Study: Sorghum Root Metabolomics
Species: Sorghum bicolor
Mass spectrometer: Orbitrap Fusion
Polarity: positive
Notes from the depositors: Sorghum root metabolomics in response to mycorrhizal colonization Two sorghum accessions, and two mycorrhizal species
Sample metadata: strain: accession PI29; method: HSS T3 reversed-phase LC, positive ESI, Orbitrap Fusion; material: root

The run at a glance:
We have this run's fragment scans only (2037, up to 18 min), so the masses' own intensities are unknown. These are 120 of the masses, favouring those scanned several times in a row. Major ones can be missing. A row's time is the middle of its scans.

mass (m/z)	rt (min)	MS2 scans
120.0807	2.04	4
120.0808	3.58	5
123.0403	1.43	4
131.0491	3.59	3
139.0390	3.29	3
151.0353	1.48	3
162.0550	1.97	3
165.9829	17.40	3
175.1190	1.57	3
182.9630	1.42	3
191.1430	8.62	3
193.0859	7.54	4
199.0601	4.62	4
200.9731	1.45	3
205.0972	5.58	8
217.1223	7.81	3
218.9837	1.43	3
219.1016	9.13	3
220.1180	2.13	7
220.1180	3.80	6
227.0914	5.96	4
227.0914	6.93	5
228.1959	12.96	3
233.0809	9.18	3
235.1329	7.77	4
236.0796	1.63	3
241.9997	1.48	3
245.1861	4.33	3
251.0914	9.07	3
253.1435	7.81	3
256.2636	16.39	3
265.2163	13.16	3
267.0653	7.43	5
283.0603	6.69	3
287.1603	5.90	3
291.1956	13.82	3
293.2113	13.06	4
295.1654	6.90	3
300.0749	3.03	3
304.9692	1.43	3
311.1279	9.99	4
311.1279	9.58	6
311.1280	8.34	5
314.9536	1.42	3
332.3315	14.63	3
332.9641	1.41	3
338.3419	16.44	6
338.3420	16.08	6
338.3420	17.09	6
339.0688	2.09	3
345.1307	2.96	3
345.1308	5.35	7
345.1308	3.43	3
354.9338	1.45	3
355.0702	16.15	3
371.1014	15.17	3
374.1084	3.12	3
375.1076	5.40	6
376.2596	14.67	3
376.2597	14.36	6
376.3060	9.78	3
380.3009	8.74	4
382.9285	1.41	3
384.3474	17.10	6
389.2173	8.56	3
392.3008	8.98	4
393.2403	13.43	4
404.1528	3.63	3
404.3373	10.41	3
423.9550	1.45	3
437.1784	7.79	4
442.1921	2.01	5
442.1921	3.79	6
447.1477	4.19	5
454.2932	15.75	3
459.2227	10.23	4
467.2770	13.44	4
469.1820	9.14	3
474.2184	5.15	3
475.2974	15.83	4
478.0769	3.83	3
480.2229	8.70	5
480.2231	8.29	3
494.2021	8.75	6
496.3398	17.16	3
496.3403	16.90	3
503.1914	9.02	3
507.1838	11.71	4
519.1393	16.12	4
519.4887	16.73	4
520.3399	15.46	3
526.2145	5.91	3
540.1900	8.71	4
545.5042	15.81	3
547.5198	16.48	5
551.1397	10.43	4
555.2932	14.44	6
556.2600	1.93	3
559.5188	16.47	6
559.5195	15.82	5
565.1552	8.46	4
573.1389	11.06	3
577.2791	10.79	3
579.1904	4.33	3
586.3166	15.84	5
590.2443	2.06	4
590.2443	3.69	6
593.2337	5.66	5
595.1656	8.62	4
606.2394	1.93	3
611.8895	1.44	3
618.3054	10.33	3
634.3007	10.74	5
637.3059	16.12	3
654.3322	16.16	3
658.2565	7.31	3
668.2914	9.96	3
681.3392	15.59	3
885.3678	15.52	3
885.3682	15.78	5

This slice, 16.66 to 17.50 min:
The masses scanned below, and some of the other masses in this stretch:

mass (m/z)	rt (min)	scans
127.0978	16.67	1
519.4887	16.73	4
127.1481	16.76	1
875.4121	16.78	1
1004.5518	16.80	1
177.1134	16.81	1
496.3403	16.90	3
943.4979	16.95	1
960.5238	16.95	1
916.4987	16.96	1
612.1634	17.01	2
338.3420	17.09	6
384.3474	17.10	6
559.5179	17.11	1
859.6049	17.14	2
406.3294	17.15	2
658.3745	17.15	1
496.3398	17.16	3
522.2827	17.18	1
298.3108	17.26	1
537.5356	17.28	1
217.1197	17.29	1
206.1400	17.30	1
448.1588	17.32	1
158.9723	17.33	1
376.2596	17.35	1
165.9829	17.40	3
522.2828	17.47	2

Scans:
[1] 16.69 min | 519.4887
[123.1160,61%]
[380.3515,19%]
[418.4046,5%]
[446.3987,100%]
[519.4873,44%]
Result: Best ion formula, uncertain: C33H63N2O2+. (p = 0.79).
Peaks: 519.4873 = C33H63N2O2+ precursor; 446.3987 = C29H52NO2+ (C4H11N lost); 380.3515 = C24H46NO2+; 123.1160 = C9H15+

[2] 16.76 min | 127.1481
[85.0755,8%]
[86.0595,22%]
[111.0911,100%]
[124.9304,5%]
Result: Best ion formula, uncertain: C9H19+. Much of the strong signal is not assigned to this ion.

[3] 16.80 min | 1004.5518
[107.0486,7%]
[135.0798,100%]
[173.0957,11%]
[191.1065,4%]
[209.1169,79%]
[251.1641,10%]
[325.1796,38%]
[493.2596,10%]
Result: By mass alone: 135.0798 C9H11O+, 107.0486 C7H7O+. No confident formula. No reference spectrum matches.

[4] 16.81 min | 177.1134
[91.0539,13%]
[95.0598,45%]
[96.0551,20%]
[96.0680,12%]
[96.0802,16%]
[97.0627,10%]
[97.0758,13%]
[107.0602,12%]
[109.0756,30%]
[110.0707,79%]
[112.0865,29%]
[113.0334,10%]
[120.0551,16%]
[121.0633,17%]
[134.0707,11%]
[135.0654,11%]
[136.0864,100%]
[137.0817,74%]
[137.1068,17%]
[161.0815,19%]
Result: Best ion formula, uncertain: C9H13N4+. Another ion of the same compound would help confirm this. (p = 0.77).
Peaks: 161.0815 = C8H9N4+ (CH4 lost); 137.1068 = C8H13N2+ (CN2 lost); 137.0817 = C6H9N4+ (C3H4 lost); 136.0864 = C7H10N3+ (C2H3N lost); 135.0654 = C6H7N4+ (C3H6 lost); 134.0707 = C7H8N3+ (C2H5N lost); 121.0633 = C6H7N3+•; 120.0551 = C6H6N3+ (C3H7N lost); 112.0865 = C5H10N3+ (C4H3N lost); 110.0707 = C5H8N3+ (C4H5N lost); 109.0756 = C6H9N2+ (C3H4N2 lost); 107.0602 = C6H7N2+ (C3H6N2 lost); 97.0758 = C5H9N2+ (C4H4N2 lost); 96.0802 = C6H10N+ (C3H3N3 lost); 96.0551 = C4H6N3+ (C5H7N lost); 95.0598 = C5H7N2+ (C4H6N2 lost); 91.0539 = C7H7+ (C2H6N4 lost)

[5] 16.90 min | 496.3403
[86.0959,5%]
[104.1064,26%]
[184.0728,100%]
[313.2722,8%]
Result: Composition C24H51NO7P+; not identified further. (p = 0.99). Class: Glycerophospholipids.
Peaks: 313.2722 = C19H37O3+; 184.0728 = C5H15NO4P+; 104.1064 = C5H14NO+; 86.0959 = C5H12N+

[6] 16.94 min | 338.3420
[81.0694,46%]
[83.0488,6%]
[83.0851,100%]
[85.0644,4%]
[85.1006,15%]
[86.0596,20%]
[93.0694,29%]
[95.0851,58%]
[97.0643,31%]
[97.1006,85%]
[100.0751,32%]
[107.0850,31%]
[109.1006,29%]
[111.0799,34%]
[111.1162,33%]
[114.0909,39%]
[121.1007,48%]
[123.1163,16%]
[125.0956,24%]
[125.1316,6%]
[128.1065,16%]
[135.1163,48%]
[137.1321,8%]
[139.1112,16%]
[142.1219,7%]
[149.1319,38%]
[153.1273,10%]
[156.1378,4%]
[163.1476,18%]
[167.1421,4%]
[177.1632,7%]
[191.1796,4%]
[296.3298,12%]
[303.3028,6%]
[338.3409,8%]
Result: Composition C22H44NO+; not identified further. (p = 1.00). Class: Fatty Acyls.
Peaks: 338.3409 = C22H44NO+ precursor; 303.3028 = C22H39+ (H2O + NH3 lost); 296.3298 = C20H42N+ (C2H2O lost); 177.1632 = C13H21+; 167.1421 = C11H19O+; 163.1476 = C12H19+; 156.1378 = C9H18NO+; 153.1273 = C10H17O+; 149.1319 = C11H17+; 142.1219 = C8H16NO+; 139.1112 = C9H15O+; 137.1321 = C10H17+; 135.1163 = C10H15+; 128.1065 = C7H14NO+; 125.1316 = C9H17+; 125.0956 = C8H13O+; 123.1163 = C9H15+; 121.1007 = C9H13+; 114.0909 = C6H12NO+; 111.1162 = C8H15+; 111.0799 = C7H11O+; 109.1006 = C8H13+; 107.0850 = C8H11+; 100.0751 = C5H10NO+; 97.1006 = C7H13+; 97.0643 = C6H9O+; 95.0851 = C7H11+; 93.0694 = C7H9+; 86.0596 = C4H8NO+; 85.1006 = C6H13+; 85.0644 = C5H9O+; 83.0851 = C6H11+; 83.0488 = C5H7O+; 81.0694 = C6H9+

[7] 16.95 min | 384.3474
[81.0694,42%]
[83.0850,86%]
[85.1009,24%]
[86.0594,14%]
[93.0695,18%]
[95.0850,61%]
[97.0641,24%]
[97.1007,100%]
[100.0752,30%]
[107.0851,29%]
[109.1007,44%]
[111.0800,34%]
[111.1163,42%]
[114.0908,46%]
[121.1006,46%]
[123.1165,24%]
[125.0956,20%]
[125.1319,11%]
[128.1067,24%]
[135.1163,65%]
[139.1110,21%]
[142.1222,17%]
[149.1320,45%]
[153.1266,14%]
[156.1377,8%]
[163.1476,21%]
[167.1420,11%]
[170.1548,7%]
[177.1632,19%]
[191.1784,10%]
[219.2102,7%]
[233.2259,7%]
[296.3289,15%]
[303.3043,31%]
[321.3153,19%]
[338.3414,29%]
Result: C23H46NO3+; most likely C23H45NO3 as [M+H]+. No structure assigned. (p = 0.97). Class: Fatty Acyls.
Peaks: 303.3043 = C22H39+; 191.1784 = C14H23+; 177.1632 = C13H21+; 167.1420 = C11H19O+; 163.1476 = C12H19+; 156.1377 = C9H18NO+; 153.1266 = C10H17O+; 149.1320 = C11H17+; 142.1222 = C8H16NO+; 139.1110 = C9H15O+; 135.1163 = C10H15+; 128.1067 = C7H14NO+; 125.1319 = C9H17+; 125.0956 = C8H13O+; 123.1165 = C9H15+; 121.1006 = C9H13+; 114.0908 = C6H12NO+; 111.1163 = C8H15+; 111.0800 = C7H11O+; 109.1007 = C8H13+; 107.0851 = C8H11+; 100.0752 = C5H10NO+; 97.1007 = C7H13+; 97.0641 = C6H9O+; 95.0850 = C7H11+; 93.0695 = C7H9+; 86.0594 = C4H8NO+; 85.1009 = C6H13+; 83.0850 = C6H11+; 81.0694 = C6H9+
Possible structures for C23H45NO3 [M+H]+ (probability): 23-amino-23-oxotricosanoic acid, NC(=O)CCCCCCCCCCCCCCCCCCCCCC(=O)O (0.13); other (0.87)

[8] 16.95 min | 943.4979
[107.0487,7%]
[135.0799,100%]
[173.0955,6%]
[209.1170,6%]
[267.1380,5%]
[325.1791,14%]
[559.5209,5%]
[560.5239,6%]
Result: By mass alone: 135.0799 C9H11O+, 107.0487 C7H7O+. No confident formula. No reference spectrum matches.

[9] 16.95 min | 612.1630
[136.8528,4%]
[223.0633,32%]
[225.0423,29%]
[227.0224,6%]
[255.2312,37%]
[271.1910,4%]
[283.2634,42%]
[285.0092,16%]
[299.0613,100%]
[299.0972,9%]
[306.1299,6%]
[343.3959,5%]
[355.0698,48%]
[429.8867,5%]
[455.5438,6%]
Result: Likely siloxane background ion. (p = 0.95)

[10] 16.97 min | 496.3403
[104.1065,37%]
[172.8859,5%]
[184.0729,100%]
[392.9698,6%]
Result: Composition C24H51NO7P+; not identified further. (p = 1.00). Class: Glycerophospholipids.
Peaks: 184.0729 = C5H15NO4P+; 104.1065 = C5H14NO+

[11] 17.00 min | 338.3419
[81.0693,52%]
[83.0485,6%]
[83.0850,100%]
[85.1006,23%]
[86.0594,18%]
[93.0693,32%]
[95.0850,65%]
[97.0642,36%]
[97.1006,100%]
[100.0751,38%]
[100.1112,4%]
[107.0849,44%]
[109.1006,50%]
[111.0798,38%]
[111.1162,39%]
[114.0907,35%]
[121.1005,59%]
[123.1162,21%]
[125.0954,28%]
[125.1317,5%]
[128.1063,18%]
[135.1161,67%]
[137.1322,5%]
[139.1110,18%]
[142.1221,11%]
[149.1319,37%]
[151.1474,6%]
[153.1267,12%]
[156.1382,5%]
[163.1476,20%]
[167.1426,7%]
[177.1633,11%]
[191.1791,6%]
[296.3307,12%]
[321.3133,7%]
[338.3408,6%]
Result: Composition C22H44NO+; not identified further. (p = 1.00). Class: Fatty Acyls. May be an in-source fragment.
Peaks: 338.3408 = C22H44NO+ precursor; 321.3133 = C22H41O+ (NH3 lost); 296.3307 = C20H42N+ (C2H2O lost); 177.1633 = C13H21+; 167.1426 = C11H19O+; 163.1476 = C12H19+; 156.1382 = C9H18NO+; 153.1267 = C10H17O+; 151.1474 = C11H19+; 149.1319 = C11H17+; 142.1221 = C8H16NO+; 139.1110 = C9H15O+; 137.1322 = C10H17+; 135.1161 = C10H15+; 128.1063 = C7H14NO+; 125.1317 = C9H17+; 125.0954 = C8H13O+; 123.1162 = C9H15+; 121.1005 = C9H13+; 114.0907 = C6H12NO+; 111.1162 = C8H15+; 111.0798 = C7H11O+; 109.1006 = C8H13+; 107.0849 = C8H11+; 100.1112 = C6H14N+; 100.0751 = C5H10NO+; 97.1006 = C7H13+; 97.0642 = C6H9O+; 95.0850 = C7H11+; 93.0693 = C7H9+; 86.0594 = C4H8NO+; 85.1006 = C6H13+; 83.0850 = C6H11+; 83.0485 = C5H7O+; 81.0693 = C6H9+

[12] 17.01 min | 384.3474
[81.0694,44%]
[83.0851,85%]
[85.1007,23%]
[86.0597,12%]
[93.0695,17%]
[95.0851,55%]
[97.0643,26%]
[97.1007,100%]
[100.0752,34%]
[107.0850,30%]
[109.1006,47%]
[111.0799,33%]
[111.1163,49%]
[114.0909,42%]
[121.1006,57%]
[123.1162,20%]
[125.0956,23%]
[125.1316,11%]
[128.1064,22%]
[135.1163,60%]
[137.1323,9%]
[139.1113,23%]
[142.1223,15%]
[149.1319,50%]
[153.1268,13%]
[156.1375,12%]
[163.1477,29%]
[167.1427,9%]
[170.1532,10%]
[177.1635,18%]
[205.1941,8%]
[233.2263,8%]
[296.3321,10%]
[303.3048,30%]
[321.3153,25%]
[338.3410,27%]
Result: C23H46NO3+; most likely C23H45NO3 as [M+H]+. No structure assigned. (p = 0.91).
Peaks: 338.3410 = C22H44NO+ (CH2O2 lost); 205.1941 = C15H25+; 177.1635 = C13H21+; 170.1532 = C10H20NO+; 167.1427 = C11H19O+; 163.1477 = C12H19+; 156.1375 = C9H18NO+; 153.1268 = C10H17O+; 149.1319 = C11H17+; 142.1223 = C8H16NO+; 139.1113 = C9H15O+; 137.1323 = C10H17+; 135.1163 = C10H15+; 128.1064 = C7H14NO+; 125.1316 = C9H17+; 125.0956 = C8H13O+; 123.1162 = C9H15+; 121.1006 = C9H13+; 114.0909 = C6H12NO+; 111.1163 = C8H15+; 111.0799 = C7H11O+; 109.1006 = C8H13+; 107.0850 = C8H11+; 100.0752 = C5H10NO+; 97.1007 = C7H13+; 97.0643 = C6H9O+; 95.0851 = C7H11+; 93.0695 = C7H9+; 86.0597 = C4H8NO+; 85.1007 = C6H13+; 83.0851 = C6H11+; 81.0694 = C6H9+
Possible structures for C23H45NO3 [M+H]+ (probability): 23-amino-23-oxotricosanoic acid, NC(=O)CCCCCCCCCCCCCCCCCCCCCC(=O)O (0.15); other (0.85)

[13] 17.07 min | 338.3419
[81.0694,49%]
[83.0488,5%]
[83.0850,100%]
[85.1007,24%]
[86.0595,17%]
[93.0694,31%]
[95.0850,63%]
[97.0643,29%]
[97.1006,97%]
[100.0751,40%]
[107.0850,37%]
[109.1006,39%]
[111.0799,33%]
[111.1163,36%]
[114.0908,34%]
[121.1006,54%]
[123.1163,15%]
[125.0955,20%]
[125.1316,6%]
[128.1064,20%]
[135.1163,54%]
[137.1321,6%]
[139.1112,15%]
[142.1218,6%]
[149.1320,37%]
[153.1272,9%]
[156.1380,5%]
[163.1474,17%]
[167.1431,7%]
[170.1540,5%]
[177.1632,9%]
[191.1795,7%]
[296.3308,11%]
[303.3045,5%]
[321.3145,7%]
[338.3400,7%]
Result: Composition C22H44NO+; not identified further. (p = 1.00). Class: Fatty Acyls. May be an in-source fragment.
Peaks: 338.3400 = C22H44NO+ precursor; 321.3145 = C22H41O+ (NH3 lost); 296.3308 = C20H42N+ (C2H2O lost); 177.1632 = C13H21+; 170.1540 = C10H20NO+; 167.1431 = C11H19O+; 163.1474 = C12H19+; 156.1380 = C9H18NO+; 153.1272 = C10H17O+; 149.1320 = C11H17+; 142.1218 = C8H16NO+; 139.1112 = C9H15O+; 137.1321 = C10H17+; 135.1163 = C10H15+; 128.1064 = C7H14NO+; 125.1316 = C9H17+; 125.0955 = C8H13O+; 123.1163 = C9H15+; 121.1006 = C9H13+; 114.0908 = C6H12NO+; 111.1163 = C8H15+; 111.0799 = C7H11O+; 109.1006 = C8H13+; 107.0850 = C8H11+; 100.0751 = C5H10NO+; 97.1006 = C7H13+; 97.0643 = C6H9O+; 95.0850 = C7H11+; 93.0694 = C7H9+; 86.0595 = C4H8NO+; 85.1007 = C6H13+; 83.0850 = C6H11+; 83.0488 = C5H7O+; 81.0694 = C6H9+

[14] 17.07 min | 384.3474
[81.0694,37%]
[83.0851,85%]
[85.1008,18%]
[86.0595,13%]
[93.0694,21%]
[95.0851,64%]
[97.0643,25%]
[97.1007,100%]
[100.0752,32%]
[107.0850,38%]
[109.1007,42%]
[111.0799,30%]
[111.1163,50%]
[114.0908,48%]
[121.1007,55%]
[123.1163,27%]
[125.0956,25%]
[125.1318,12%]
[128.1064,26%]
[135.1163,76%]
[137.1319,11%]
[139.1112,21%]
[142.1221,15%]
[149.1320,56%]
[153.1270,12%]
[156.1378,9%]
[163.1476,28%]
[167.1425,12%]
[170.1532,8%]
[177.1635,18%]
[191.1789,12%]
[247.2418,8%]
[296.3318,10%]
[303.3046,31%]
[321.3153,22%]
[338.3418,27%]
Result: C23H46NO3+; most likely C23H45NO3 as [M+H]+. No structure assigned. (p = 0.97). Class: Fatty Acyls.
Peaks: 191.1789 = C14H23+; 177.1635 = C13H21+; 170.1532 = C10H20NO+; 167.1425 = C11H19O+; 163.1476 = C12H19+; 156.1378 = C9H18NO+; 153.1270 = C10H17O+; 149.1320 = C11H17+; 142.1221 = C8H16NO+; 139.1112 = C9H15O+; 137.1319 = C10H17+; 135.1163 = C10H15+; 128.1064 = C7H14NO+; 125.1318 = C9H17+; 125.0956 = C8H13O+; 123.1163 = C9H15+; 121.1007 = C9H13+; 114.0908 = C6H12NO+; 111.1163 = C8H15+; 111.0799 = C7H11O+; 109.1007 = C8H13+; 107.0850 = C8H11+; 100.0752 = C5H10NO+; 97.1007 = C7H13+; 97.0643 = C6H9O+; 95.0851 = C7H11+; 93.0694 = C7H9+; 86.0595 = C4H8NO+; 85.1008 = C6H13+; 83.0851 = C6H11+; 81.0694 = C6H9+
Possible structures for C23H45NO3 [M+H]+ (probability): 23-amino-23-oxotricosanoic acid, NC(=O)CCCCCCCCCCCCCCCCCCCCCC(=O)O (0.13); other (0.87)

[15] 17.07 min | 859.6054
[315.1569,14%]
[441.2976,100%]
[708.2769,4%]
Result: Best ion formula, uncertain: C52H84NaO8+. (p = 0.67).
Peaks: 441.2976 = C28H41O4+; 315.1569 = C19H23O4+

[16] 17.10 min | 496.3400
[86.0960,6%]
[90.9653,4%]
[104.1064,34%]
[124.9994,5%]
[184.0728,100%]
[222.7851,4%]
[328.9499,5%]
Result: lysophosphatidylcholine; LPC 16:0; C24H50NO7P; [M+H]+.
Peaks: 184.0728 = C5H15NO4P+; 124.9994 = C2H6O4P+; 104.1064 = C5H14NO+; 86.0960 = C5H12N+

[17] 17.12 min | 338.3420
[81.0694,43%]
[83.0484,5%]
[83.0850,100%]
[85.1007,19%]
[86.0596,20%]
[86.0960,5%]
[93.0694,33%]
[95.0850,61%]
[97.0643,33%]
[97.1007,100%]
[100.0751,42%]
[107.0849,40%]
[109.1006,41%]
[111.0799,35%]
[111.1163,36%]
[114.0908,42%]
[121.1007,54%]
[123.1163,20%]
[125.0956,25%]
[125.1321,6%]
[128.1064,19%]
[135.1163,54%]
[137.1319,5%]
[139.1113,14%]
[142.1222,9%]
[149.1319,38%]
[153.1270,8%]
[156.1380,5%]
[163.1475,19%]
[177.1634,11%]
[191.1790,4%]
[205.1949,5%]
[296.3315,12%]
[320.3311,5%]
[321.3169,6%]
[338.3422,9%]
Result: Composition C22H44NO+; not identified further. (p = 1.00). Class: Fatty Acyls.
Peaks: 338.3422 = C22H44NO+ precursor; 177.1634 = C13H21+; 163.1475 = C12H19+; 156.1380 = C9H18NO+; 153.1270 = C10H17O+; 149.1319 = C11H17+; 142.1222 = C8H16NO+; 139.1113 = C9H15O+; 137.1319 = C10H17+; 135.1163 = C10H15+; 128.1064 = C7H14NO+; 125.1321 = C9H17+; 125.0956 = C8H13O+; 123.1163 = C9H15+; 121.1007 = C9H13+; 114.0908 = C6H12NO+; 111.1163 = C8H15+; 111.0799 = C7H11O+; 109.1006 = C8H13+; 107.0849 = C8H11+; 100.0751 = C5H10NO+; 97.1007 = C7H13+; 97.0643 = C6H9O+; 95.0850 = C7H11+; 93.0694 = C7H9+; 86.0960 = C5H12N+; 86.0596 = C4H8NO+; 85.1007 = C6H13+; 83.0850 = C6H11+; 83.0484 = C5H7O+; 81.0694 = C6H9+

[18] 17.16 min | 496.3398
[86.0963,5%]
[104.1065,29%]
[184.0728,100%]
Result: Fragments are those of a lysophosphatidylcholine. Mass fits LPC 16:0, C24H50NO7P, as [M+H]+.
Peaks: 184.0728 = C5H15NO4P+; 104.1065 = C5H14NO+; 86.0963 = C5H12N+

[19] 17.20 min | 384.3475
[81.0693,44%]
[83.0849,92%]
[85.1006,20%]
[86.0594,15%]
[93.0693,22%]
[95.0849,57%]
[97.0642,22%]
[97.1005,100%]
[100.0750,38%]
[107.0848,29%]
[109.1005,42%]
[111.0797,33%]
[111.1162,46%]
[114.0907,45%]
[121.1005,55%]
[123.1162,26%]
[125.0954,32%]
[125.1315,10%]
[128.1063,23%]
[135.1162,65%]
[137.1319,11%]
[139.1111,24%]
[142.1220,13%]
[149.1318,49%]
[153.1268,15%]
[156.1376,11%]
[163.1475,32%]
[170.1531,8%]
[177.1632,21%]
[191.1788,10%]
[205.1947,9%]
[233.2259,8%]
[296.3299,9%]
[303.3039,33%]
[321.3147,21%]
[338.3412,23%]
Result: C23H46NO3+; most likely C23H45NO3 as [M+H]+. No structure assigned. (p = 0.97). Class: Fatty Acyls.
Peaks: 338.3412 = C22H44NO+ (CH2O2 lost); 321.3147 = C22H41O+ (CH5NO2 lost); 303.3039 = C22H39+; 296.3299 = C20H42N+ (C3H4O3 lost); 205.1947 = C15H25+; 191.1788 = C14H23+; 177.1632 = C13H21+; 170.1531 = C10H20NO+; 163.1475 = C12H19+; 156.1376 = C9H18NO+; 153.1268 = C10H17O+; 149.1318 = C11H17+; 142.1220 = C8H16NO+; 139.1111 = C9H15O+; 137.1319 = C10H17+; 135.1162 = C10H15+; 128.1063 = C7H14NO+; 125.1315 = C9H17+; 125.0954 = C8H13O+; 123.1162 = C9H15+; 121.1005 = C9H13+; 114.0907 = C6H12NO+; 111.1162 = C8H15+; 111.0797 = C7H11O+; 109.1005 = C8H13+; 107.0848 = C8H11+; 100.0750 = C5H10NO+; 97.1005 = C7H13+; 97.0642 = C6H9O+; 95.0849 = C7H11+; 93.0693 = C7H9+; 86.0594 = C4H8NO+; 85.1006 = C6H13+; 83.0849 = C6H11+; 81.0693 = C6H9+
Possible structures for C23H45NO3 [M+H]+ (probability): 23-amino-23-oxotricosanoic acid, NC(=O)CCCCCCCCCCCCCCCCCCCCCC(=O)O (0.13); other (0.87)

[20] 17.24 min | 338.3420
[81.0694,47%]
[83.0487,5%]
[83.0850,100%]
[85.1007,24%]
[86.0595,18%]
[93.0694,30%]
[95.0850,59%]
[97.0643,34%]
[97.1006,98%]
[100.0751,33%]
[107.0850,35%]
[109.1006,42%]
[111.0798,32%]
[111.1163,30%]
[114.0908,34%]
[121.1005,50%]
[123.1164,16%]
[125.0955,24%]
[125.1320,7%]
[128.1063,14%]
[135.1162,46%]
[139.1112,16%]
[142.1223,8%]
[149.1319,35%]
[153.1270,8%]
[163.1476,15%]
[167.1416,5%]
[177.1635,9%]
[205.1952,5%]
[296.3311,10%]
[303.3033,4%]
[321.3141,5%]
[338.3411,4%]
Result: Composition C22H44NO+; not identified further. (p = 1.00). Class: Fatty Acyls.
Peaks: 338.3411 = C22H44NO+ precursor; 321.3141 = C22H41O+ (NH3 lost); 303.3033 = C22H39+ (H2O + NH3 lost); 177.1635 = C13H21+; 167.1416 = C11H19O+; 163.1476 = C12H19+; 153.1270 = C10H17O+; 149.1319 = C11H17+; 142.1223 = C8H16NO+; 139.1112 = C9H15O+; 135.1162 = C10H15+; 128.1063 = C7H14NO+; 125.1320 = C9H17+; 125.0955 = C8H13O+; 123.1164 = C9H15+; 121.1005 = C9H13+; 114.0908 = C6H12NO+; 111.1163 = C8H15+; 111.0798 = C7H11O+; 109.1006 = C8H13+; 107.0850 = C8H11+; 100.0751 = C5H10NO+; 97.1006 = C7H13+; 97.0643 = C6H9O+; 95.0850 = C7H11+; 93.0694 = C7H9+; 86.0595 = C4H8NO+; 85.1007 = C6H13+; 83.0850 = C6H11+; 83.0487 = C5H7O+; 81.0694 = C6H9+

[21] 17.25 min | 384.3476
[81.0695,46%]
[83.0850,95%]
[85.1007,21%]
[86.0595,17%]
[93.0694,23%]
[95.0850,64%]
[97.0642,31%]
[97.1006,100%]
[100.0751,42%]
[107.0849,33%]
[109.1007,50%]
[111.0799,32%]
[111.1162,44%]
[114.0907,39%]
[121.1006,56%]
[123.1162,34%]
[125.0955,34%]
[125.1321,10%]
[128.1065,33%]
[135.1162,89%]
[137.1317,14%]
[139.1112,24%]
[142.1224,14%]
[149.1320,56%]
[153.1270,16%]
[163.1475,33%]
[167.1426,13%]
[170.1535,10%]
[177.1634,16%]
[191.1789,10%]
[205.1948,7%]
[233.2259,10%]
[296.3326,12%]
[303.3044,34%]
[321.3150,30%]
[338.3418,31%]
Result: C23H46NO3+; most likely C23H45NO3 as [M+H]+. No structure assigned. (p = 0.97). Class: Fatty Acyls.
Peaks: 205.1948 = C15H25+; 191.1789 = C14H23+; 177.1634 = C13H21+; 170.1535 = C10H20NO+; 167.1426 = C11H19O+; 163.1475 = C12H19+; 153.1270 = C10H17O+; 149.1320 = C11H17+; 142.1224 = C8H16NO+; 139.1112 = C9H15O+; 137.1317 = C10H17+; 135.1162 = C10H15+; 128.1065 = C7H14NO+; 125.1321 = C9H17+; 125.0955 = C8H13O+; 123.1162 = C9H15+; 121.1006 = C9H13+; 114.0907 = C6H12NO+; 111.1162 = C8H15+; 111.0799 = C7H11O+; 109.1007 = C8H13+; 107.0849 = C8H11+; 100.0751 = C5H10NO+; 97.1006 = C7H13+; 97.0642 = C6H9O+; 95.0850 = C7H11+; 93.0694 = C7H9+; 86.0595 = C4H8NO+; 85.1007 = C6H13+; 83.0850 = C6H11+; 81.0695 = C6H9+
Possible structures for C23H45NO3 [M+H]+ (probability): 23-amino-23-oxotricosanoic acid, NC(=O)CCCCCCCCCCCCCCCCCCCCCC(=O)O (0.13); other (0.87)

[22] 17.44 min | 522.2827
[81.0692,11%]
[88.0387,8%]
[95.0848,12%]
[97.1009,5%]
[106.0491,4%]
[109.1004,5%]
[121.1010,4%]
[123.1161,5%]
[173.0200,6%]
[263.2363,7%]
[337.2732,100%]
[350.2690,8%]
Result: Composition C24H45NO9P+; not identified further. (p = 1.00). Class: Glycerophospholipids.
Peaks: 337.2732 = C21H37O3+; 263.2363 = C18H31O+; 173.0200 = C3H10O6P+; 123.1161 = C9H15+; 121.1010 = C9H13+; 109.1004 = C8H13+; 106.0491 = C3H8NO3+; 97.1009 = C7H13+; 95.0848 = C7H11+; 88.0387 = C3H6NO2+; 81.0692 = C6H9+

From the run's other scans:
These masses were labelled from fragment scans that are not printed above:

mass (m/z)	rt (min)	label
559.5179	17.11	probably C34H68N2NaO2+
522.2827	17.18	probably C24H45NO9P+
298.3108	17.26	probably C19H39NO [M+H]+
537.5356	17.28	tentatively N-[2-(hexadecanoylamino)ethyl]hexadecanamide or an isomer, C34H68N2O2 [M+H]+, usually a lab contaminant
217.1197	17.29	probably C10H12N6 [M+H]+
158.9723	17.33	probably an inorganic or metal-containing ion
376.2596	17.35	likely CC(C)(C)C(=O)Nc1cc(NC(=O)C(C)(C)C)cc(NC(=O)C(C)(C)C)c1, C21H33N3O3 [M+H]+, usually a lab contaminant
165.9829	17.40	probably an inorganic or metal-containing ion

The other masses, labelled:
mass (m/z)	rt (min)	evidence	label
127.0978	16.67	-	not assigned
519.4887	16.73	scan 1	tentatively C33H63N2O2+
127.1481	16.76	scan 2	tentatively C9H19+ (the spectrum may be mixed)
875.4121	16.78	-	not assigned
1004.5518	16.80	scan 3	not assigned
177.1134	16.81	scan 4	tentatively C9H13N4+
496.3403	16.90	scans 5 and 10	C24H51NO7P+
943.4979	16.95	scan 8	not assigned
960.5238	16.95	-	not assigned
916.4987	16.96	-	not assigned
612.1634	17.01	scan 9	probably a siloxane background ion
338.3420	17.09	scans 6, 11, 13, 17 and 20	C22H44NO+
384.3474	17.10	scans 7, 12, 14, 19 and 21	probably C23H45NO3 [M+H]+
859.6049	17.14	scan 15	tentatively C52H84NaO8+
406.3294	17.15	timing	probably [M+Na]+ of the molecule that gives 384.3474 (C23H45NO3)
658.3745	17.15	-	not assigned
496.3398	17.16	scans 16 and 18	LPC 16:0, C24H50NO7P [M+H]+
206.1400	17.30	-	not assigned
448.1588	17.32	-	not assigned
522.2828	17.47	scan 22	C24H45NO9P+

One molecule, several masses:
- At 17.10 min, 2 masses probably come from one molecule, C23H45NO3: 384.3474 [M+H]+ and 406.3294 [M+Na]+.